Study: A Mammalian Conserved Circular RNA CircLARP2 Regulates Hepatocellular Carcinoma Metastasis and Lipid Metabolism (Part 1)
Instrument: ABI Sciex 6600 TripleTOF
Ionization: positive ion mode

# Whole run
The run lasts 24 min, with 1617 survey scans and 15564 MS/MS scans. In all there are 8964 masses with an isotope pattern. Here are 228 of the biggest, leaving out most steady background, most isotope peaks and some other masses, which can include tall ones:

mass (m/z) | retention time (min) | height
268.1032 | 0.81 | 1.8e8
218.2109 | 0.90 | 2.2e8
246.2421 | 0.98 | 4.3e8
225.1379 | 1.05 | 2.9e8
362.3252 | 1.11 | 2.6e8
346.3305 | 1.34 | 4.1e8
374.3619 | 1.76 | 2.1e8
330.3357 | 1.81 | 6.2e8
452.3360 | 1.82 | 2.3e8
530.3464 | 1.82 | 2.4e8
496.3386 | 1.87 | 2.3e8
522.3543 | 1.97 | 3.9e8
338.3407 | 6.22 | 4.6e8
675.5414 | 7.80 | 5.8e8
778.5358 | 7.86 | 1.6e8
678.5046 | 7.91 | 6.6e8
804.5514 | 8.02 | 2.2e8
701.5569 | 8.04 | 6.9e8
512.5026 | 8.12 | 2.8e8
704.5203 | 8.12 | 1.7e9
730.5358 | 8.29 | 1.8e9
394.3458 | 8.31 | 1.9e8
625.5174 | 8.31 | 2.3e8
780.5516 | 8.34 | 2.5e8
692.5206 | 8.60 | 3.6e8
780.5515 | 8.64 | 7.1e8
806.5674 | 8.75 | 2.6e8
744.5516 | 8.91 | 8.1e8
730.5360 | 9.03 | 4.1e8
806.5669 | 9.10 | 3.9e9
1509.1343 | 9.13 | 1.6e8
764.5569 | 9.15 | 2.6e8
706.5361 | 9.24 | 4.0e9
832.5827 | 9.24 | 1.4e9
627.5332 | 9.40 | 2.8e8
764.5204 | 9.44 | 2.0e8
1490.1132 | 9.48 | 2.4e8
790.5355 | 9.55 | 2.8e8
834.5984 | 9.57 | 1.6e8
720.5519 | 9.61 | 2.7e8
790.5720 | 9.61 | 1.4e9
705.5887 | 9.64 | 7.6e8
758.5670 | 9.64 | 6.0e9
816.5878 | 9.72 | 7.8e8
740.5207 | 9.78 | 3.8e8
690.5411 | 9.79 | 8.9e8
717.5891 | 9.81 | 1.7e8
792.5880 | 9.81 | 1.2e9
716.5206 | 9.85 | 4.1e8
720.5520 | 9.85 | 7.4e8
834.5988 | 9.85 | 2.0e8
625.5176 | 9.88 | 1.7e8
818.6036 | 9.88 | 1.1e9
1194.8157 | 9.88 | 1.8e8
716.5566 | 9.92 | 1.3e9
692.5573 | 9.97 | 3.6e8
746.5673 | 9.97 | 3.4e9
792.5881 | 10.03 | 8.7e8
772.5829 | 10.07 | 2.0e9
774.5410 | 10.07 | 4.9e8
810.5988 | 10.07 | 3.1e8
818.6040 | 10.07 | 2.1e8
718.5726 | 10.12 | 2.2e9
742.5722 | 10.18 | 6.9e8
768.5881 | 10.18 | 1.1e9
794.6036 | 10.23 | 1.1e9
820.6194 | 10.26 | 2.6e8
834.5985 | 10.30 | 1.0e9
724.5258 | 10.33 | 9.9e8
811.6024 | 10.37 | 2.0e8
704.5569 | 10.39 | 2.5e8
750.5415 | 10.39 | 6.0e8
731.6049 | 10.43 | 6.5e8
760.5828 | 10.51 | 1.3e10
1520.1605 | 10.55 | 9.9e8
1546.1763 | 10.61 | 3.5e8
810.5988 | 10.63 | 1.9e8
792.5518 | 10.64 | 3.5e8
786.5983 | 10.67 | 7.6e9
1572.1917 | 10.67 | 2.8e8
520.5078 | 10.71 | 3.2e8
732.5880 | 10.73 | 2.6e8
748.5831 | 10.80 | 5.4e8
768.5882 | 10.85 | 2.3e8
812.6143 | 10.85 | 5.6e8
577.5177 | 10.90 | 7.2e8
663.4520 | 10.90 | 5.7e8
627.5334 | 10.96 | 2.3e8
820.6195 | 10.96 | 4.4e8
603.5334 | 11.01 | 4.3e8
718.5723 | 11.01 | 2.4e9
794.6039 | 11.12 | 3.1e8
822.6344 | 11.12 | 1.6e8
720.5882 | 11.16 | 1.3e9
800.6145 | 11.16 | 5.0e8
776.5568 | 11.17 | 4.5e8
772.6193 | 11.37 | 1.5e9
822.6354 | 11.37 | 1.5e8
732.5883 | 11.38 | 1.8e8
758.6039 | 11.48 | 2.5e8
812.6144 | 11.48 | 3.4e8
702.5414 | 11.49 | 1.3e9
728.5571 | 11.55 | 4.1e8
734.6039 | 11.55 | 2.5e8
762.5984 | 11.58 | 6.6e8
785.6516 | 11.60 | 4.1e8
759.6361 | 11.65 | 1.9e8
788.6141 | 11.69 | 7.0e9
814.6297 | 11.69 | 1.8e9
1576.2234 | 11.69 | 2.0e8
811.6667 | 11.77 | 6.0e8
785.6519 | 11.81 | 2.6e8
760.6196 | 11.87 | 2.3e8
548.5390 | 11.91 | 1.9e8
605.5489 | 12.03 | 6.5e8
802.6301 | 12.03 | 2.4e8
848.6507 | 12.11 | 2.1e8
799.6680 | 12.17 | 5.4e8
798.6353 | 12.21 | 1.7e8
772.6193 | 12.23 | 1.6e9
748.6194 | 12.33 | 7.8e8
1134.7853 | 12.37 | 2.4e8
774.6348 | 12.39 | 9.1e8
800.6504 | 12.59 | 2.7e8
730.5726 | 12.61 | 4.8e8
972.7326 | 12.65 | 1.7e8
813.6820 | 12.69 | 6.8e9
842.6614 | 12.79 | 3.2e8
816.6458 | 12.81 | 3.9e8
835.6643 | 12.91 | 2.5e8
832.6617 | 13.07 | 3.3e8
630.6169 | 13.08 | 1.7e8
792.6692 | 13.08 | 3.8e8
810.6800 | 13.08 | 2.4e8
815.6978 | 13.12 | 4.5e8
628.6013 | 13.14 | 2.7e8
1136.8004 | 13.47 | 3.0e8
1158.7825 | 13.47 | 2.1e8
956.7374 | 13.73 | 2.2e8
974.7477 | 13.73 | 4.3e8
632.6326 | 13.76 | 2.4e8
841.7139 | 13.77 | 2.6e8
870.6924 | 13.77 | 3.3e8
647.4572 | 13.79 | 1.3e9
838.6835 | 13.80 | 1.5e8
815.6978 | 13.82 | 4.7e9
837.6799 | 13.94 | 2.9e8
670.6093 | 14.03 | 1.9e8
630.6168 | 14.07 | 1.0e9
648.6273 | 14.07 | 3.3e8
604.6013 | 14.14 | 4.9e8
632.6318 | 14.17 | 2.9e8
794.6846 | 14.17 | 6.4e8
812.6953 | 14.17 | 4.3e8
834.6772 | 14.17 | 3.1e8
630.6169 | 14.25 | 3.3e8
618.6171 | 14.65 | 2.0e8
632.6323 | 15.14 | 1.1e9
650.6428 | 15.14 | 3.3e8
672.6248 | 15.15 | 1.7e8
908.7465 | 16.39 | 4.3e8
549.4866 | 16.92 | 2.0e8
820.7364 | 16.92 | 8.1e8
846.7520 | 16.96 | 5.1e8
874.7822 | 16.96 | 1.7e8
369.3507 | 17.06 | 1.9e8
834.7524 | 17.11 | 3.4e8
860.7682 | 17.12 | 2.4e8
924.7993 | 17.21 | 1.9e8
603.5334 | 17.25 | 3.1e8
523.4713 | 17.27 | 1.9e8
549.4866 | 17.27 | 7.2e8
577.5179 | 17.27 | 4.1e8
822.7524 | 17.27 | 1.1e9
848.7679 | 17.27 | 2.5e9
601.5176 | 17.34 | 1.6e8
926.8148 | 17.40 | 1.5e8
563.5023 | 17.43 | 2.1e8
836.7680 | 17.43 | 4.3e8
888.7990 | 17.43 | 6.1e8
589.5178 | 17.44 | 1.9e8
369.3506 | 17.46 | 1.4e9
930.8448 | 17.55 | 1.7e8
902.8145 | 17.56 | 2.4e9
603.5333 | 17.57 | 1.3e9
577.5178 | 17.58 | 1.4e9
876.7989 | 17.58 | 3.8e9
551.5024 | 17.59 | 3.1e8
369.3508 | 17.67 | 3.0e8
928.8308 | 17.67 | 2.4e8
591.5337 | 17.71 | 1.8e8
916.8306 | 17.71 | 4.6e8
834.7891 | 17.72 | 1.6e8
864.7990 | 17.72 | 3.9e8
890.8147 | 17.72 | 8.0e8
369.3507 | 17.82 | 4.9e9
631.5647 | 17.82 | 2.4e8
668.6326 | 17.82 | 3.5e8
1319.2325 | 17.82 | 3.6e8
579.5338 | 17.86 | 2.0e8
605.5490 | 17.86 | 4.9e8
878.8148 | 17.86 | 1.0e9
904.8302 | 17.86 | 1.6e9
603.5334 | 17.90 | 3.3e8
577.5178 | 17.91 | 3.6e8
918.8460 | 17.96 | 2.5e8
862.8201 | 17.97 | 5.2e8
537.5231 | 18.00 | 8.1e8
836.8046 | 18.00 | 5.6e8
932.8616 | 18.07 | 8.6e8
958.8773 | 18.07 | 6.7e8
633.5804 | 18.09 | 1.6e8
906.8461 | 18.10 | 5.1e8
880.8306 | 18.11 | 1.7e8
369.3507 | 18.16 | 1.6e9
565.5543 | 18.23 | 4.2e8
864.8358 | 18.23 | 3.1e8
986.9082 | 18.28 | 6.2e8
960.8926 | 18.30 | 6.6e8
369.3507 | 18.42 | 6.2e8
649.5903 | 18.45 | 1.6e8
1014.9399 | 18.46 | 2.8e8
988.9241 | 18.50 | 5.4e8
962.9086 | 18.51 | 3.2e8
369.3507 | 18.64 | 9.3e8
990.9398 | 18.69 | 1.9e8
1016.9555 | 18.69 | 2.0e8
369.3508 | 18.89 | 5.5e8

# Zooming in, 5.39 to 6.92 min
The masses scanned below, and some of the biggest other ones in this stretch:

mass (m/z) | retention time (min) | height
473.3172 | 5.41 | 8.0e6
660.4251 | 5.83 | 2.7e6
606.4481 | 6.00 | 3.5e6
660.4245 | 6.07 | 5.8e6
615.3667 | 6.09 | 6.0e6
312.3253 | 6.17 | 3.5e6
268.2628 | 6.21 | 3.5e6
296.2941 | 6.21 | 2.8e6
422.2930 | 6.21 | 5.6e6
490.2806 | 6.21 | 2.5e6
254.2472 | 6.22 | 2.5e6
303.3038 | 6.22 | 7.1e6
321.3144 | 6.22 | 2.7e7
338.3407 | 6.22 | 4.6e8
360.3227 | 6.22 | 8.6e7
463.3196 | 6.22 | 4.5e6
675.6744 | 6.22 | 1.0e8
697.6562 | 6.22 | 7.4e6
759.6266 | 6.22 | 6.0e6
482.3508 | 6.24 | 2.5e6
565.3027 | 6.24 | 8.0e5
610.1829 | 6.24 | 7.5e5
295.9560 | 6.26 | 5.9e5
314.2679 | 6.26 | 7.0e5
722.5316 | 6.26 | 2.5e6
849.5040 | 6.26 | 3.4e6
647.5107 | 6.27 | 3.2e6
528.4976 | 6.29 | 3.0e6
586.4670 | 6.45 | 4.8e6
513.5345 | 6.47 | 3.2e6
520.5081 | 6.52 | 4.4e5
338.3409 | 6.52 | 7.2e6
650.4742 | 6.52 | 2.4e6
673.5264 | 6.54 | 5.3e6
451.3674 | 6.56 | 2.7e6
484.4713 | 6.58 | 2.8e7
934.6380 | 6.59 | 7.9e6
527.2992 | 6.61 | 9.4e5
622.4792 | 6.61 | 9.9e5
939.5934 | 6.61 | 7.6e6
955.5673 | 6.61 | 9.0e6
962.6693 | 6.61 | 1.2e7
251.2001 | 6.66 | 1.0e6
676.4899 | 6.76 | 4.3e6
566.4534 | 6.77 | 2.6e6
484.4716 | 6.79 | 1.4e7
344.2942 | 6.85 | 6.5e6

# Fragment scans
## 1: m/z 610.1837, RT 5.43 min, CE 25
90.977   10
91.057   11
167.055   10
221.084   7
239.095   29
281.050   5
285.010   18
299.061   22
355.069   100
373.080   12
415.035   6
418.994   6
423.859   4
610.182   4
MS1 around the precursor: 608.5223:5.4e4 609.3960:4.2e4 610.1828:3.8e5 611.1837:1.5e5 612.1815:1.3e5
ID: Reads as siloxane background ion. Estimated probability 0.95.

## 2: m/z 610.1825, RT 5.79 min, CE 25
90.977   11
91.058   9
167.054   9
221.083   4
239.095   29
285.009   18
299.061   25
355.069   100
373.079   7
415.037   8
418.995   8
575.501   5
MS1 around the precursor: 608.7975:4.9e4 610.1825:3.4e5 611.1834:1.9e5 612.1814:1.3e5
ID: Reads as siloxane background ion. Estimated probability 0.95.

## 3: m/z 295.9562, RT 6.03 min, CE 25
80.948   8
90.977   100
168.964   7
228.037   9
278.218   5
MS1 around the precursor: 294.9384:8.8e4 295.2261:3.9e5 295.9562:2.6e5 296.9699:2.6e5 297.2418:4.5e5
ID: Reads as inorganic or metal-containing ion. Estimated probability 0.80.

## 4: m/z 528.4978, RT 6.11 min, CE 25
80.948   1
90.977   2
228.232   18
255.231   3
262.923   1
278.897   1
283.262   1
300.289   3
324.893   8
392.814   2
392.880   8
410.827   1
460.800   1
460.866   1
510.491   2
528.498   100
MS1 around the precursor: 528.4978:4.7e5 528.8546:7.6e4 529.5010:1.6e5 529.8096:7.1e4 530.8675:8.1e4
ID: Tentative composition C32H66NO4+.

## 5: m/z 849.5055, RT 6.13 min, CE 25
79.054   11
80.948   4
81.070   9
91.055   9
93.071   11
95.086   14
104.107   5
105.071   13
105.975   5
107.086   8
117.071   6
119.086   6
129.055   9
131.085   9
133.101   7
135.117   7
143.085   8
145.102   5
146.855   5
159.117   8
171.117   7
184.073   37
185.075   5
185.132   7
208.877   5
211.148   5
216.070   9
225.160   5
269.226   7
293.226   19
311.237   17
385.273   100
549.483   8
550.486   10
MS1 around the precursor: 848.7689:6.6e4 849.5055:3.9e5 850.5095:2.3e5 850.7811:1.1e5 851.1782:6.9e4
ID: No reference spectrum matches. No confident formula. By mass alone: 171.117 C13H15+, 159.117 C12H15+, 135.117 C10H15+, 133.101 C10H13+, 131.085 C10H11+, 129.055 C6H9O3+, 107.086 C8H11+, 104.107 C5H14NO+, 95.086 C7H11+, 91.055 C7H7+, 81.070 C6H9+, 79.054 C6H7+.

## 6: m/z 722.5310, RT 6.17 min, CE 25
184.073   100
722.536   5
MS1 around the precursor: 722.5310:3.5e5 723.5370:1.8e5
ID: Tentatively the lipid PC 30:0;O (C38H76NO9P, [M+H]+). Estimated probability 0.74.
Peak assignments:
- 184.073 = C5H15NO4P+
- 722.536 = precursor

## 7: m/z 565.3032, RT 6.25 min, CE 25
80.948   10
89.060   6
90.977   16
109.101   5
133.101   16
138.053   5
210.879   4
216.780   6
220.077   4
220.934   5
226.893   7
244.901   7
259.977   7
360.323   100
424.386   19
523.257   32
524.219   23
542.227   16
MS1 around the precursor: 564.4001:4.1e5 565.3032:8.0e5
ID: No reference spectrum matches. Tentative formulas, best first: C27H49O10S+, score 0.11. Neutral losses: C3H6 to 523.257. By mass alone: 133.101 C10H13+, 89.060 C4H9O2+.

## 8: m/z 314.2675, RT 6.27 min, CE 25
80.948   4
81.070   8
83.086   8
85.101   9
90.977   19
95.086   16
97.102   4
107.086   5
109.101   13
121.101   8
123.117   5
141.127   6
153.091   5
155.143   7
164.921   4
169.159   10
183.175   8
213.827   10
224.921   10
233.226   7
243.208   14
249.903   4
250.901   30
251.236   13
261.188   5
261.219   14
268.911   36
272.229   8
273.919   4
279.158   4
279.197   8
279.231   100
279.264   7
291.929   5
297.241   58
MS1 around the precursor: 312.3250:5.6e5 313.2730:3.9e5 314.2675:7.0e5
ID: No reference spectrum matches. No confident formula. Neutral losses: NH3 to 297.241, H2O + NH3 to 279.231. By mass alone: 169.159 C11H21O+, 141.127 C9H17O+, 109.101 C8H13+, 95.086 C7H11+, 85.101 C6H13+, 83.086 C6H11+, 81.070 C6H9+.

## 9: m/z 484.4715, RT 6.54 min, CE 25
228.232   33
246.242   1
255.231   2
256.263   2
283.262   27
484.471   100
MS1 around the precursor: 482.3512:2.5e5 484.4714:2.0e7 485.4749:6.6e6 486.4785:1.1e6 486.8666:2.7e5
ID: Tentative composition C30H62NO3+. Estimated probability 0.75.
Peak assignments:
- 228.232 = C14H30NO+
- 246.242 = C14H32NO2+
- 255.231 = C16H31O2+
- 256.263 = C16H34NO+
- 283.262 = C18H35O2+
- 484.471 = precursor

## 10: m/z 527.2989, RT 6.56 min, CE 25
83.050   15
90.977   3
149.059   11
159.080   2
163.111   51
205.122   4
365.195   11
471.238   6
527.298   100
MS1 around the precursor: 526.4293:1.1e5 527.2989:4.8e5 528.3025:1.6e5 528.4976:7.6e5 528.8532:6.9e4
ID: Ion C31H43O7+, likely [M+H]+ of C31H42O7; structure open. Estimated probability 0.84.
Ranked candidates:
- CC(C)(C)c1cc(CCC(=O)OCC2(COC(=O)CCc3ccc(O)c(C(C)(C)C)c3)COC2)ccc1O as [M+H]+ (in silico), p=0.17
- CC(C)(C)c1cc(CCC(=O)OCC(CO)(CO)COC(=O)CCc2ccc(O)c(C(C)(C)C)c2)ccc1O as [M+H-H2O]+, p=0.10
- none of these, p=0.73
Peak assignments:
- 83.050 = C5H7O+
- 149.059 = C9H9O2+
- 159.080 = C11H11O+
- 163.111 = C11H15O+
- 205.122 = C13H17O2+
- 365.195 = C20H29O6+
- 471.238 = C27H35O7+
- 527.298 = precursor

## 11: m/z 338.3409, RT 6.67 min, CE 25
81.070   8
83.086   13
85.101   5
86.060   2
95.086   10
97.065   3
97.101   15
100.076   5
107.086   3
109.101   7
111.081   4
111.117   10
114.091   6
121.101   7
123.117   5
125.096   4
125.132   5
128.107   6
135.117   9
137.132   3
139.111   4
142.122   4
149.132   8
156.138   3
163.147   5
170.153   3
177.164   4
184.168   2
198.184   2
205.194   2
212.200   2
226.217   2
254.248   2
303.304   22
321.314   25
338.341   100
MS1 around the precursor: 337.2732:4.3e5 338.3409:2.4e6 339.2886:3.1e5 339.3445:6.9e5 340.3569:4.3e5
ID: Ion C22H44NO+, likely [M+H]+ of C22H43NO; structure open. Estimated probability 0.99. Likely class: Fatty Acyls.
Peak assignments:
- 81.070 = C6H9+
- 83.086 = C6H11+
- 85.101 = C6H13+
- 86.060 = C4H8NO+
- 95.086 = C7H11+
- 97.065 = C6H9O+
- 97.101 = C7H13+
- 100.076 = C5H10NO+
- 107.086 = C8H11+
- 109.101 = C8H13+
- 111.081 = C7H11O+
- 111.117 = C8H15+
- 114.091 = C6H12NO+
- 121.101 = C9H13+
- 123.117 = C9H15+
- 125.096 = C8H13O+
- 125.132 = C9H17+
- 128.107 = C7H14NO+
- 135.117 = C10H15+
- 137.132 = C10H17+
- 139.111 = C9H15O+
- 142.122 = C8H16NO+
- 149.132 = C11H17+
- 156.138 = C9H18NO+
- 163.147 = C12H19+
- 170.153 = C10H20NO+
- 177.164 = C13H21+
- 212.200 = C13H26NO+
- 226.217 = C14H28NO+
- 254.248 = C16H32NO+
- 321.314 = C22H41O+
- 338.341 = precursor

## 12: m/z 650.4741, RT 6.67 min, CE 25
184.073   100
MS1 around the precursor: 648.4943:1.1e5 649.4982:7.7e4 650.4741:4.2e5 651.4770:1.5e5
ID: Lipid: PC 26:0 (C34H68NO8P, [M+H]+).
Peak assignments:
- 184.073 = C5H15NO4P+

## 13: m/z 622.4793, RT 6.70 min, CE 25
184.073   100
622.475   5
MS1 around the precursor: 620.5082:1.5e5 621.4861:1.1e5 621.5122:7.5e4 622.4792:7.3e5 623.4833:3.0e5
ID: Lipid PC O-25:0 (C33H68NO7P, [M+H]+); chains and positions are not fixed. Estimated probability 0.97.
Peak assignments:
- 184.073 = C5H15NO4P+
- 622.475 = precursor

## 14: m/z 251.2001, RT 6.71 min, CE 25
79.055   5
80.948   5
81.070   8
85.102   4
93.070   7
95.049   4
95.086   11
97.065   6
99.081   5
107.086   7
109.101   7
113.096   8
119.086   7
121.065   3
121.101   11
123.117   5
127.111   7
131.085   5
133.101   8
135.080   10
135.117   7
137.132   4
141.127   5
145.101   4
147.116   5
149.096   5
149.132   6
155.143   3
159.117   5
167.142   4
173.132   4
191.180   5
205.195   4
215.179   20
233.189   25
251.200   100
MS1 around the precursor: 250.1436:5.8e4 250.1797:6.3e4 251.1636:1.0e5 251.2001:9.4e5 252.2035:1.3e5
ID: The ion is C16H27O2+. Estimated probability 1.00.
Peak assignments:
- 79.055 = C6H7+
- 81.070 = C6H9+
- 85.102 = C6H13+
- 93.070 = C7H9+
- 95.049 = C6H7O+
- 95.086 = C7H11+
- 97.065 = C6H9O+
- 99.081 = C6H11O+
- 107.086 = C8H11+
- 109.101 = C8H13+
- 113.096 = C7H13O+
- 119.086 = C9H11+
- 121.065 = C8H9O+
- 121.101 = C9H13+
- 123.117 = C9H15+
- 127.111 = C8H15O+
- 131.085 = C10H11+
- 133.101 = C10H13+
- 135.080 = C9H11O+
- 135.117 = C10H15+
- 137.132 = C10H17+
- 141.127 = C9H17O+
- 147.116 = C11H15+
- 149.096 = C10H13O+
- 149.132 = C11H17+
- 155.143 = C10H19O+
- 167.142 = C11H19O+
- 173.132 = C13H17+
- 191.180 = C14H23+
- 205.195 = C15H25+
- 215.179 = C16H23+
- 233.189 = C16H25O+
- 251.200 = precursor

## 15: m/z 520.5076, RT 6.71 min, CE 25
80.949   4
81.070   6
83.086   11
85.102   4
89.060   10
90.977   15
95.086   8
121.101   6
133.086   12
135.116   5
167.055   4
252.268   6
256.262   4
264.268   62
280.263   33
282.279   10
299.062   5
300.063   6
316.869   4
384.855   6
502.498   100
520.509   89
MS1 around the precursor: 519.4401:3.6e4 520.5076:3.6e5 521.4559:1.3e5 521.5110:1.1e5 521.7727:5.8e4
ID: Level 3: Cer 18:1;O2/16:0 | C34H67NO3 | [M+H-H2O]+.
Peak assignments:
- 81.070 = C6H9+
- 83.086 = C6H11+
- 85.102 = C6H13+
- 95.086 = C7H11+
- 121.101 = C9H13+
- 135.116 = C10H15+
- 252.268 = C17H34N+
- 264.268 = C18H34N+
- 280.263 = C18H34NO+
- 282.279 = C18H36NO+
- 502.498 = C34H64NO+
- 520.509 = precursor

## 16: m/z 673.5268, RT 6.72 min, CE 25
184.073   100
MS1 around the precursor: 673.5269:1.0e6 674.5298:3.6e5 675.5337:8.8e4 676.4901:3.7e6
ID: Ion C37H74N2O6P+, likely [M+H]+ of C37H73N2O6P; structure open. Estimated probability 1.00. Likely class: Sphingolipids.
Peak assignments:
- 184.073 = C5H15NO4P+

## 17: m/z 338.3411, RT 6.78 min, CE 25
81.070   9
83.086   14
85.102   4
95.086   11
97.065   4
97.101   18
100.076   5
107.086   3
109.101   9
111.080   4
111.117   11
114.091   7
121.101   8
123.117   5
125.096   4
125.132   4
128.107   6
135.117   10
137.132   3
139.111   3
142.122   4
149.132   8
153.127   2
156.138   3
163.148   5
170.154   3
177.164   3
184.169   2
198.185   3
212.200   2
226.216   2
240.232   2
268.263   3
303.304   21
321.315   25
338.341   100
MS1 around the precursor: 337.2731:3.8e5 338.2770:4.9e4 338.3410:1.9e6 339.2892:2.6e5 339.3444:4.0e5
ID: Ion C22H44NO+, likely [M+H]+ of C22H43NO; structure open. Estimated probability 0.98. Likely class: Fatty Acyls.
Peak assignments:
- 81.070 = C6H9+
- 83.086 = C6H11+
- 85.102 = C6H13+
- 95.086 = C7H11+
- 97.065 = C6H9O+
- 97.101 = C7H13+
- 100.076 = C5H10NO+
- 107.086 = C8H11+
- 109.101 = C8H13+
- 111.080 = C7H11O+
- 111.117 = C8H15+
- 114.091 = C6H12NO+
- 121.101 = C9H13+
- 123.117 = C9H15+
- 125.096 = C8H13O+
- 125.132 = C9H17+
- 128.107 = C7H14NO+
- 135.117 = C10H15+
- 137.132 = C10H17+
- 139.111 = C9H15O+
- 142.122 = C8H16NO+
- 149.132 = C11H17+
- 153.127 = C10H17O+
- 156.138 = C9H18NO+
- 163.148 = C12H19+
- 170.154 = C10H20NO+
- 177.164 = C13H21+
- 184.169 = C11H22NO+
- 198.185 = C12H24NO+
- 212.200 = C13H26NO+
- 226.216 = C14H28NO+
- 240.232 = C15H30NO+
- 303.304 = C22H39+
- 321.315 = C22H41O+
- 338.341 = precursor

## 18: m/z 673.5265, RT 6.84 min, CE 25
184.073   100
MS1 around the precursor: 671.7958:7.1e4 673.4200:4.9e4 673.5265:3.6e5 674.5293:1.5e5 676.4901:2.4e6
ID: sphingomyelin; SM 32:2;O2; C37H73N2O6P; [M+H]+.
Peak assignments:
- 184.073 = C5H15NO4P+

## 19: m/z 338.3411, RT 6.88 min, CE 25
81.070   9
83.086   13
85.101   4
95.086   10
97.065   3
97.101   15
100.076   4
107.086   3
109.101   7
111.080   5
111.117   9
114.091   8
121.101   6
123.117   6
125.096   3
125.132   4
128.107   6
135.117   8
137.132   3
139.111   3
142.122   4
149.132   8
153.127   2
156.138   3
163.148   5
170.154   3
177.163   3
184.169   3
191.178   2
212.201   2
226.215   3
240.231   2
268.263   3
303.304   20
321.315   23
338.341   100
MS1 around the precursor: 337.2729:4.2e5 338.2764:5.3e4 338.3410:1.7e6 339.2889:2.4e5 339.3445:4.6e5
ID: Ion C22H44NO+, likely [M+H]+ of C22H43NO; structure open. Estimated probability 0.98. Likely class: Fatty Acyls.
Peak assignments:
- 81.070 = C6H9+
- 83.086 = C6H11+
- 85.101 = C6H13+
- 95.086 = C7H11+
- 97.065 = C6H9O+
- 97.101 = C7H13+
- 100.076 = C5H10NO+
- 107.086 = C8H11+
- 109.101 = C8H13+
- 111.080 = C7H11O+
- 111.117 = C8H15+
- 114.091 = C6H12NO+
- 121.101 = C9H13+
- 123.117 = C9H15+
- 125.096 = C8H13O+
- 125.132 = C9H17+
- 128.107 = C7H14NO+
- 135.117 = C10H15+
- 137.132 = C10H17+
- 139.111 = C9H15O+
- 142.122 = C8H16NO+
- 149.132 = C11H17+
- 153.127 = C10H17O+
- 156.138 = C9H18NO+
- 163.148 = C12H19+
- 170.154 = C10H20NO+
- 177.163 = C13H21+
- 184.169 = C11H22NO+
- 212.201 = C13H26NO+
- 268.263 = C17H34NO+
- 303.304 = C22H39+
- 321.315 = C22H41O+
- 338.341 = precursor

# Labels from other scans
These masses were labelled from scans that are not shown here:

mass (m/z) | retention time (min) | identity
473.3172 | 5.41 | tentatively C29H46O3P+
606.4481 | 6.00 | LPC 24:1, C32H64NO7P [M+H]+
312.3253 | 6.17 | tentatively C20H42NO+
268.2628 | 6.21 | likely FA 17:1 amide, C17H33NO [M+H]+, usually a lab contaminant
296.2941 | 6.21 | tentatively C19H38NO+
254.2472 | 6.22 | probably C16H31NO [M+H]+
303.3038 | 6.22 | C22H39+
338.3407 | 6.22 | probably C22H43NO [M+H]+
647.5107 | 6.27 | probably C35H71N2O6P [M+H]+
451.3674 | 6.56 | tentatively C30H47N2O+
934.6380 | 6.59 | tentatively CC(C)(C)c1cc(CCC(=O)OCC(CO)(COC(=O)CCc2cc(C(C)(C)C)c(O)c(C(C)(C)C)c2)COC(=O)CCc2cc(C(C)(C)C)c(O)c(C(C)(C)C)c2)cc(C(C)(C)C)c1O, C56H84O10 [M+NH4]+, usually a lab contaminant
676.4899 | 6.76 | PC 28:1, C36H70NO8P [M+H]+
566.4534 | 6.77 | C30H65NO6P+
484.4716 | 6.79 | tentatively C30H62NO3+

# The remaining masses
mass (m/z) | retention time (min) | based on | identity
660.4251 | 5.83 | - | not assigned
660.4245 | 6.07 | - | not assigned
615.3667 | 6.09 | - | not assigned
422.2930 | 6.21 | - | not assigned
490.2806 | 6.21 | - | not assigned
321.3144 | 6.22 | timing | probably [M+H-NH3]+ of the molecule that gives 338.3407 (C22H43NO)
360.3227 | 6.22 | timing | probably [M+Na]+ of the molecule that gives 338.3407 (C22H43NO)
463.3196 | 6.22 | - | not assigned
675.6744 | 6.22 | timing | probably [2M+H]+ of the molecule that gives 338.3407 (C22H43NO)
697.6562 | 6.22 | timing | probably [2M+Na]+ of the molecule that gives 338.3407 (C22H43NO)
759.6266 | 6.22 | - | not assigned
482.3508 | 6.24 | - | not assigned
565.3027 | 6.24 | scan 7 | not assigned
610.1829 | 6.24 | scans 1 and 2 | probably a siloxane background ion
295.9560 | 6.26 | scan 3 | probably an inorganic or metal-containing ion
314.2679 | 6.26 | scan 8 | not assigned
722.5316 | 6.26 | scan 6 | tentatively PC 30:0;O, C38H76NO9P [M+H]+
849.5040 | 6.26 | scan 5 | not assigned
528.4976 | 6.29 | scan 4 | tentatively C32H66NO4+
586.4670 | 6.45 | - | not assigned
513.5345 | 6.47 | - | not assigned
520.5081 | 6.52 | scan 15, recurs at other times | Cer 18:1;O2/16:0, C34H67NO3 [M+H-H2O]+ (perhaps background, or a peak's tail)
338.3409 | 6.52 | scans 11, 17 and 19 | probably C22H43NO [M+H]+
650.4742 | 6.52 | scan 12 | PC 26:0, C34H68NO8P [M+H]+
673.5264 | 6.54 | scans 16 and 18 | SM 32:2;O2, C37H73N2O6P [M+H]+
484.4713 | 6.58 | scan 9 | tentatively C30H62NO3+
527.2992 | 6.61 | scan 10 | probably C31H42O7 [M+H]+
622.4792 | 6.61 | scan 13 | PC O-25:0, C33H68NO7P [M+H]+
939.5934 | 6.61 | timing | probably [M+Na]+ of the molecule that gives 934.6380 (C56H84O10), usually a lab contaminant
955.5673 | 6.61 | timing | probably [M+K]+ of the molecule that gives 934.6380 (C56H84O10), usually a lab contaminant
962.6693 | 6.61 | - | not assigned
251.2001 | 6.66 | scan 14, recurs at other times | C16H27O2+ (perhaps background, or a peak's tail)
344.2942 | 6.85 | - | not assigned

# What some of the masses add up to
- At 6.22 min, 5 masses probably come from one molecule, C22H43NO: 338.3407 [M+H]+, 360.3227 [M+Na]+, 675.6744 [2M+H]+, 697.6562 [2M+Na]+ and 321.3144 [M+H-NH3]+.
- At 6.59 min, 3 masses probably come from one molecule, tentatively CC(C)(C)c1cc(CCC(=O)OCC(CO)(COC(=O)CCc2cc(C(C)(C)C)c(O)c(C(C)(C)C)c2)COC(=O)CCc2cc(C(C)(C)C)c(O)c(C(C)(C)C)c2)cc(C(C)(C)C)c1O (C56H84O10), usually a lab contaminant: 934.6380 [M+NH4]+, 939.5934 [M+Na]+ and 955.5673 [M+K]+.